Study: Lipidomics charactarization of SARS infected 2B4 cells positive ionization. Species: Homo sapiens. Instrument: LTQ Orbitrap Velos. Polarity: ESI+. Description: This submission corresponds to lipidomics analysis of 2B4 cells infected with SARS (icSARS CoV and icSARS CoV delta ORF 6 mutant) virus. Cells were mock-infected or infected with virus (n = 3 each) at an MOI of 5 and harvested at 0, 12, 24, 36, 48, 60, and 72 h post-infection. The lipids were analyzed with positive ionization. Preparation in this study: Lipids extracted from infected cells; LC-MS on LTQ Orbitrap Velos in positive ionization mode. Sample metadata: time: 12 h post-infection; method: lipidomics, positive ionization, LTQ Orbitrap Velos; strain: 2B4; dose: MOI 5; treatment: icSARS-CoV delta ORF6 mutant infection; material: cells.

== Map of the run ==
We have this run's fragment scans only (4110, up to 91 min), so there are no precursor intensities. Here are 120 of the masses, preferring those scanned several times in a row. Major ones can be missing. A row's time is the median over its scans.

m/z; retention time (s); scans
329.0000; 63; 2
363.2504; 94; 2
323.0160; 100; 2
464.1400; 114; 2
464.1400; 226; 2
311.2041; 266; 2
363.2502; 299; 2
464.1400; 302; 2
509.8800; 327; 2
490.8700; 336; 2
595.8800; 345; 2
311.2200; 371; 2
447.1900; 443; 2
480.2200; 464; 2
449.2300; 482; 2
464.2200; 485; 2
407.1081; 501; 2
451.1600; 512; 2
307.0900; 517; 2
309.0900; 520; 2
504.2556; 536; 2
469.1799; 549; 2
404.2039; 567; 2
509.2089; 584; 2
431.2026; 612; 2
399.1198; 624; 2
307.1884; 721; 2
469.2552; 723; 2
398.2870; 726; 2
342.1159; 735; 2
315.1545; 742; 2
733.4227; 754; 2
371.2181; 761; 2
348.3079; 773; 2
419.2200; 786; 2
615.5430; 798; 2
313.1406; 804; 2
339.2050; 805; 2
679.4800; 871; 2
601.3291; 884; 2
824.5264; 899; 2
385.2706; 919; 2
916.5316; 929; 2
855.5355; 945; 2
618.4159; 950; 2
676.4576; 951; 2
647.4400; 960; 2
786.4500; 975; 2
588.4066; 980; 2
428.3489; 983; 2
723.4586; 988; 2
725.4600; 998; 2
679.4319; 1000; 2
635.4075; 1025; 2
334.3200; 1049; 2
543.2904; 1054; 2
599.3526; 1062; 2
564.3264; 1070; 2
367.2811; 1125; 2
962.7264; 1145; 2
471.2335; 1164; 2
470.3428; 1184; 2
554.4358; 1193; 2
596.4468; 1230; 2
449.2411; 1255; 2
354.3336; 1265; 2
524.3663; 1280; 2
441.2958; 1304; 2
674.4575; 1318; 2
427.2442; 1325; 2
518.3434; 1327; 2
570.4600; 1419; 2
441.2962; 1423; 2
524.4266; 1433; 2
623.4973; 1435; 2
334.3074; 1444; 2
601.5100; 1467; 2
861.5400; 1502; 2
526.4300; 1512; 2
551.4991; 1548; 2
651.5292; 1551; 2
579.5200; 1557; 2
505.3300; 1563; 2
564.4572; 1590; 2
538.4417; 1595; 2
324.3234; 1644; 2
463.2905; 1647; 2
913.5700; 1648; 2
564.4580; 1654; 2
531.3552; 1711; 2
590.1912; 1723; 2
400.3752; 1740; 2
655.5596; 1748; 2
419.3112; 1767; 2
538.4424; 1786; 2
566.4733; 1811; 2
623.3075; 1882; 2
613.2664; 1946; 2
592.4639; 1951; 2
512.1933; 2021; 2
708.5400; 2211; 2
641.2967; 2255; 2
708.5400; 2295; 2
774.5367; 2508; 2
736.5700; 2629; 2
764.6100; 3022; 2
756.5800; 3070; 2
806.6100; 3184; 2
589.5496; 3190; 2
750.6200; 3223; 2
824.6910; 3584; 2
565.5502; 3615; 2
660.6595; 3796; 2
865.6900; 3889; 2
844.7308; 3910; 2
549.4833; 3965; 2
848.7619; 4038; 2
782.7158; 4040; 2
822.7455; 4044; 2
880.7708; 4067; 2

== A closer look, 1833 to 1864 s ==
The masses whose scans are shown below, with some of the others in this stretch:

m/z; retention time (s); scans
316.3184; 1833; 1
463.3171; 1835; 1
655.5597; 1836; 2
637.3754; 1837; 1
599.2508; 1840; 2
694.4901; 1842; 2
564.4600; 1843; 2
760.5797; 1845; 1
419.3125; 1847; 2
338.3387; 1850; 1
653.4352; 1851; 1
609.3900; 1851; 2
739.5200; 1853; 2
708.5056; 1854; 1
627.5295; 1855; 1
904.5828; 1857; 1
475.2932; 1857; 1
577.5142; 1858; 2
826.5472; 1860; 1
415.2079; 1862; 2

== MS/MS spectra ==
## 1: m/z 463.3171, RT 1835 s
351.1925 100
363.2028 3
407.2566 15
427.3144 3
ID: Losses from the precursor: C4H8 to 407.2566. Candidate ion formulas, none certain: C31H43O3+ 0.74. Assuming C31H43O3+: peaks explained: 407.2566 C27H35O3+, 351.1925 C23H27O3+. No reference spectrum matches.

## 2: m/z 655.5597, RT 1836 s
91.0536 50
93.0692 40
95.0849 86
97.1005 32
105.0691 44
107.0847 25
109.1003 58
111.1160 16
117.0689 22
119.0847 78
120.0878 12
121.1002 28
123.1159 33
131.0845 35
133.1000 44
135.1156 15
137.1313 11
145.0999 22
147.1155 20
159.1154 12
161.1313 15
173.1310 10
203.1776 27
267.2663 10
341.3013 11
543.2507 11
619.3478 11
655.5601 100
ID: Ion C43H75O4+, likely [M+H-H2O]+ of C43H76O5; structure open. (p = 0.97). Likely class: Glycerolipids.
Peaks: 91.0536 = C7H7+ | 93.0692 = C7H9+ | 95.0849 = C7H11+ | 97.1005 = C7H13+ | 105.0691 = C8H9+ | 107.0847 = C8H11+ | 109.1003 = C8H13+ | 111.1160 = C8H15+ | 117.0689 = C9H9+ | 119.0847 = C9H11+ | 121.1002 = C9H13+ | 123.1159 = C9H15+ | 131.0845 = C10H11+ | 133.1000 = C10H13+ | 135.1156 = C10H15+ | 137.1313 = C10H17+ | 145.0999 = C11H13+ | 147.1155 = C11H15+ | 159.1154 = C12H15+ | 161.1313 = C12H17+ | 173.1310 = C13H17+ | 203.1776 = C15H23+ | 267.2663 = C18H35O+ | 341.3013 = C21H41O3+ | 655.5601 = precursor

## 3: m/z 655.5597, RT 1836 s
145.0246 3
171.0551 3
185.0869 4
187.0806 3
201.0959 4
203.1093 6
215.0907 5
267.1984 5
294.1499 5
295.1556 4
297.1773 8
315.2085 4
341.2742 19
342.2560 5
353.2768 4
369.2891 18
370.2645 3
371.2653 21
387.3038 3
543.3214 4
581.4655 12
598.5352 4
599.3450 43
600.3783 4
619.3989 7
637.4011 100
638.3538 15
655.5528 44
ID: Composition C43H75O4+; not identified further. A better scan would help confirm this. Much of the strong signal is not assigned to this ion.

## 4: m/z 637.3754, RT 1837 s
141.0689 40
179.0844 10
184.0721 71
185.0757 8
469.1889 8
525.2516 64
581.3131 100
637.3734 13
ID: Losses from the precursor: C4H8 to 581.3131. By mass alone: 141.0689 C11H9+. No formula scored well. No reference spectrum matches.

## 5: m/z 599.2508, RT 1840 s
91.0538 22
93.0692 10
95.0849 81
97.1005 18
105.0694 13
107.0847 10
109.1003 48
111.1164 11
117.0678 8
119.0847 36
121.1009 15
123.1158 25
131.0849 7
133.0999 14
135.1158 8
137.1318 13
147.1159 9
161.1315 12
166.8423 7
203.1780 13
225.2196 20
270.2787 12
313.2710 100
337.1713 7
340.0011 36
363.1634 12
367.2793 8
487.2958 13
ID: By mass alone: 161.1315 C12H17+, 147.1159 C11H15+, 137.1318 C10H17+, 135.1158 C10H15+, 133.0999 C10H13+, 131.0849 C10H11+, 123.1158 C9H15+, 121.1009 C9H13+, 119.0847 C9H11+, 111.1164 C8H15+, 109.1003 C8H13+, 107.0847 C8H11+, 105.0694 C8H9+, 97.1005 C7H13+, 95.0849 C7H11+, 93.0692 C7H9+, 91.0538 C7H7+. No formula scored well. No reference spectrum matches.

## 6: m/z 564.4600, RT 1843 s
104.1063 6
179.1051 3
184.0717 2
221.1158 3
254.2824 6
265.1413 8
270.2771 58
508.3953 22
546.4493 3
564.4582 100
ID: Candidate ion formulas, none certain: C34H62NO5+ 0.70. If right, neutral C34H61NO5, [M+H]+. Assuming C34H62NO5+: assigned ions: 546.4493 C34H60NO4+, 508.3953 C30H54NO5+, 270.2771 C17H36NO+, 265.1413 C15H21O4+, 254.2824 C17H36N+, 221.1158 C13H17O3+, 179.1051 C11H15O2+, 104.1063 C5H14NO+. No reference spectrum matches.

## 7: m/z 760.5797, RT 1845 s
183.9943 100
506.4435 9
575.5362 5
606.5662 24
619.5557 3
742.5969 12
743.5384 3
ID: Composition C42H83NO8P+; not identified further. A better scan would help confirm this.

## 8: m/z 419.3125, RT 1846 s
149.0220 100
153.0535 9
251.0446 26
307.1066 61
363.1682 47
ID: Ion C26H43O4+, likely [M+H]+ of C26H42O4; structure open. Much of the strong signal is not assigned to this ion.

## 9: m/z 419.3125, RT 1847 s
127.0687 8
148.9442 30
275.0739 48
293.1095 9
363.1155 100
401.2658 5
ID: Composition C26H43O4+; not identified further. A better scan would help confirm this. Much of the strong signal is not assigned to this ion.

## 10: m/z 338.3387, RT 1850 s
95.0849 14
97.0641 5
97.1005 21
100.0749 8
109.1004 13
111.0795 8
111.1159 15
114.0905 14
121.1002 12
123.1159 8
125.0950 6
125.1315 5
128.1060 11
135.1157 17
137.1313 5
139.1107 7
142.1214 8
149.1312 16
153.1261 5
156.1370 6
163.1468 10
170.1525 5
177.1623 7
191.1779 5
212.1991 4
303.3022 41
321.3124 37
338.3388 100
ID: Ion C22H44NO+, likely [M+H]+ of C22H43NO; structure open. (p = 0.97). Likely class: Fatty Acyls.
Peaks: 95.0849 = C7H11+ | 97.0641 = C6H9O+ | 97.1005 = C7H13+ | 100.0749 = C5H10NO+ | 109.1004 = C8H13+ | 111.0795 = C7H11O+ | 111.1159 = C8H15+ | 114.0905 = C6H12NO+ | 121.1002 = C9H13+ | 123.1159 = C9H15+ | 125.0950 = C8H13O+ | 125.1315 = C9H17+ | 128.1060 = C7H14NO+ | 135.1157 = C10H15+ | 137.1313 = C10H17+ | 139.1107 = C9H15O+ | 142.1214 = C8H16NO+ | 149.1312 = C11H17+ | 153.1261 = C10H17O+ | 156.1370 = C9H18NO+ | 163.1468 = C12H19+ | 170.1525 = C10H20NO+ | 177.1623 = C13H21+ | 212.1991 = C13H26NO+ | 303.3022 = C22H39+ loss of H2O + NH3 | 321.3124 = C22H41O+ loss of NH3 | 338.3388 = precursor

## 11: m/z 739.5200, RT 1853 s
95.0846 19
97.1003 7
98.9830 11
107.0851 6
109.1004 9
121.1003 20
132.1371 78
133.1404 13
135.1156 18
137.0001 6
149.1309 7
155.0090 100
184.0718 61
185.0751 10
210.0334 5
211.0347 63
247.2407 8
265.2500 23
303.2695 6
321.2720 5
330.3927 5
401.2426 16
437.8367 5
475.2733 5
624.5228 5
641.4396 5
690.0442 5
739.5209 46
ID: By mass alone: 149.1309 C11H17+, 135.1156 C10H15+, 132.1371 C7H18NO+, 121.1003 C9H13+, 109.1004 C8H13+, 107.0851 C8H11+, 97.1003 C7H13+, 95.0846 C7H11+. No formula scored well. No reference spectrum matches.

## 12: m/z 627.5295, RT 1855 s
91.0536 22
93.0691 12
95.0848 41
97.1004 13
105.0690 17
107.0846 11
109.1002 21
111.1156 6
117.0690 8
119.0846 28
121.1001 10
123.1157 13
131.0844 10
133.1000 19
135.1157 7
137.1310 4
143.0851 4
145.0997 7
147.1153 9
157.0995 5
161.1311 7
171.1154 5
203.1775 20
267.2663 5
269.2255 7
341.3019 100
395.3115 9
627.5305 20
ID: Ion C41H71O4+, likely [M+H-H2O]+ of C41H72O5; structure open. (p = 0.95). Likely class: Glycerolipids.
Peaks: 91.0536 = C7H7+ | 93.0691 = C7H9+ | 95.0848 = C7H11+ | 97.1004 = C7H13+ | 105.0690 = C8H9+ | 107.0846 = C8H11+ | 109.1002 = C8H13+ | 111.1156 = C8H15+ | 117.0690 = C9H9+ | 119.0846 = C9H11+ | 121.1001 = C9H13+ | 123.1157 = C9H15+ | 131.0844 = C10H11+ | 133.1000 = C10H13+ | 135.1157 = C10H15+ | 143.0851 = C11H11+ | 145.0997 = C11H13+ | 147.1153 = C11H15+ | 157.0995 = C12H13+ | 161.1311 = C12H17+ | 171.1154 = C13H15+ | 203.1775 = C15H23+ | 267.2663 = C18H35O+ | 269.2255 = C20H29+ | 341.3019 = C21H41O3+ | 395.3115 = C24H43O4+ | 627.5305 = precursor

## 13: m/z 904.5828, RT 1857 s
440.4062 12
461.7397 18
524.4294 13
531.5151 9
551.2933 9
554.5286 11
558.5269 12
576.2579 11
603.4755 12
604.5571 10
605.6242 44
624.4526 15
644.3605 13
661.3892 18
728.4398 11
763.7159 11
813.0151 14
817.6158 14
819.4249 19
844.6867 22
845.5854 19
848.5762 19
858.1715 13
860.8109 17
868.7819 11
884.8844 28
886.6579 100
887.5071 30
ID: Ion formula probably C47H87NO13P+.

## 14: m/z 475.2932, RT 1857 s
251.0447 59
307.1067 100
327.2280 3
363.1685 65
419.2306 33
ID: Ion C28H44O4P+, likely [M+H]+ of C28H43O4P; structure open. (p = 0.99). Likely class: Organic phosphoric acids and derivatives.
Possible structures for C28H43O4P [M+H]+ (probability): bis(2,4-ditert-butylphenyl) hydrogen phosphate, CC(C)(C)c1ccc(OP(=O)(O)Oc2ccc(C(C)(C)C)cc2C(C)(C)C)c(C(C)(C)C)c1 (0.36) | none of these (0.64)
Peaks: 251.0447 = C12H12O4P+ | 307.1067 = C16H20O4P+ | 363.1685 = C20H28O4P+ | 419.2306 = C24H36O4P+ loss of C4H8

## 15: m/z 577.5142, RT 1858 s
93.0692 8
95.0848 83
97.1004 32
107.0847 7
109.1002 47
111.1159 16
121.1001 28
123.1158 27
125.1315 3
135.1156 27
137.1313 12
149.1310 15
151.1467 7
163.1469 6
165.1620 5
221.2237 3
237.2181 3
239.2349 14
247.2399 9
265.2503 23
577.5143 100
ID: Composition C37H69O4+; not identified further. (p = 1.00). Likely class: Glycerolipids.
Peaks: 93.0692 = C7H9+ | 95.0848 = C7H11+ | 97.1004 = C7H13+ | 107.0847 = C8H11+ | 109.1002 = C8H13+ | 111.1159 = C8H15+ | 121.1001 = C9H13+ | 123.1158 = C9H15+ | 135.1156 = C10H15+ | 137.1313 = C10H17+ | 149.1310 = C11H17+ | 151.1467 = C11H19+ | 163.1469 = C12H19+ | 165.1620 = C12H21+ | 239.2349 = C16H31O+ | 247.2399 = C18H31+ | 265.2503 = C18H33O+ | 577.5143 = precursor

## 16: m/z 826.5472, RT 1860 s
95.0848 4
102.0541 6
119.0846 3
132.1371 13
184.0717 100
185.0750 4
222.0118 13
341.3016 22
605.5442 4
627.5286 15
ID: By mass alone: 132.1371 C7H18NO+, 102.0541 C4H8NO2+. No formula scored well. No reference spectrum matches.

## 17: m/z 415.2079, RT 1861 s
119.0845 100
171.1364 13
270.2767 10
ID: Ion formula probably C24H31O6+. (p = 0.71).
Possible structures for C24H30O6 [M+H]+ (probability): Dimethyldibenzylidene sorbitol, Cc1ccc(C2OC3COC(c4ccc(C)c(C)c4)OC3C(C(O)CO)O2)cc1C (0.17) | CCc1ccc(C2OC3COC(c4ccc(CC)cc4)OC3C(C(O)CO)O2)cc1 (0.09) | none of these (0.74)
Peaks: 119.0845 = C9H11+ | 171.1364 = C10H19O2+

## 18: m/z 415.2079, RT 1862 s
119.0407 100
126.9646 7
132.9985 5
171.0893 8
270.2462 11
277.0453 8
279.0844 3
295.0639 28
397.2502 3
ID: Ion formula probably C24H31O6+. A better scan would help confirm this. Much of the strong signal is not assigned to this ion.

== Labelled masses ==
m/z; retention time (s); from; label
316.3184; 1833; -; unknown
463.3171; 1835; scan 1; unknown
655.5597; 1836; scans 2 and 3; probably C43H76O5 [M+H-H2O]+
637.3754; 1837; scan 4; unknown
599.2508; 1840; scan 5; unknown
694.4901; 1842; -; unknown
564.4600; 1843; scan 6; unknown
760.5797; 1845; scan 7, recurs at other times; probably C42H83NO8P+ (perhaps background, or a peak's tail)
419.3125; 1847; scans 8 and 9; probably C26H42O4 [M+H]+ (the spectrum may be mixed)
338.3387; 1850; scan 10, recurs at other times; probably C22H43NO [M+H]+ (perhaps background, or a peak's tail)
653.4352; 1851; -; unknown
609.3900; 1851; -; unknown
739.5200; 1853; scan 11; unknown
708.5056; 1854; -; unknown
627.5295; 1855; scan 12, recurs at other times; probably C41H72O5 [M+H-H2O]+ (perhaps background, or a peak's tail)
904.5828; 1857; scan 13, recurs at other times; tentatively C47H87NO13P+ (perhaps background, or a peak's tail)
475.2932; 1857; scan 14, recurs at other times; probably C28H43O4P [M+H]+ (perhaps background, or a peak's tail)
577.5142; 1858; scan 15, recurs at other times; C37H69O4+ (perhaps background, or a peak's tail)
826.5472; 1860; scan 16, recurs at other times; unknown (perhaps background, or a peak's tail)
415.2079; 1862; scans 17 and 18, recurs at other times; tentatively C24H31O6+ (perhaps background, or a peak's tail)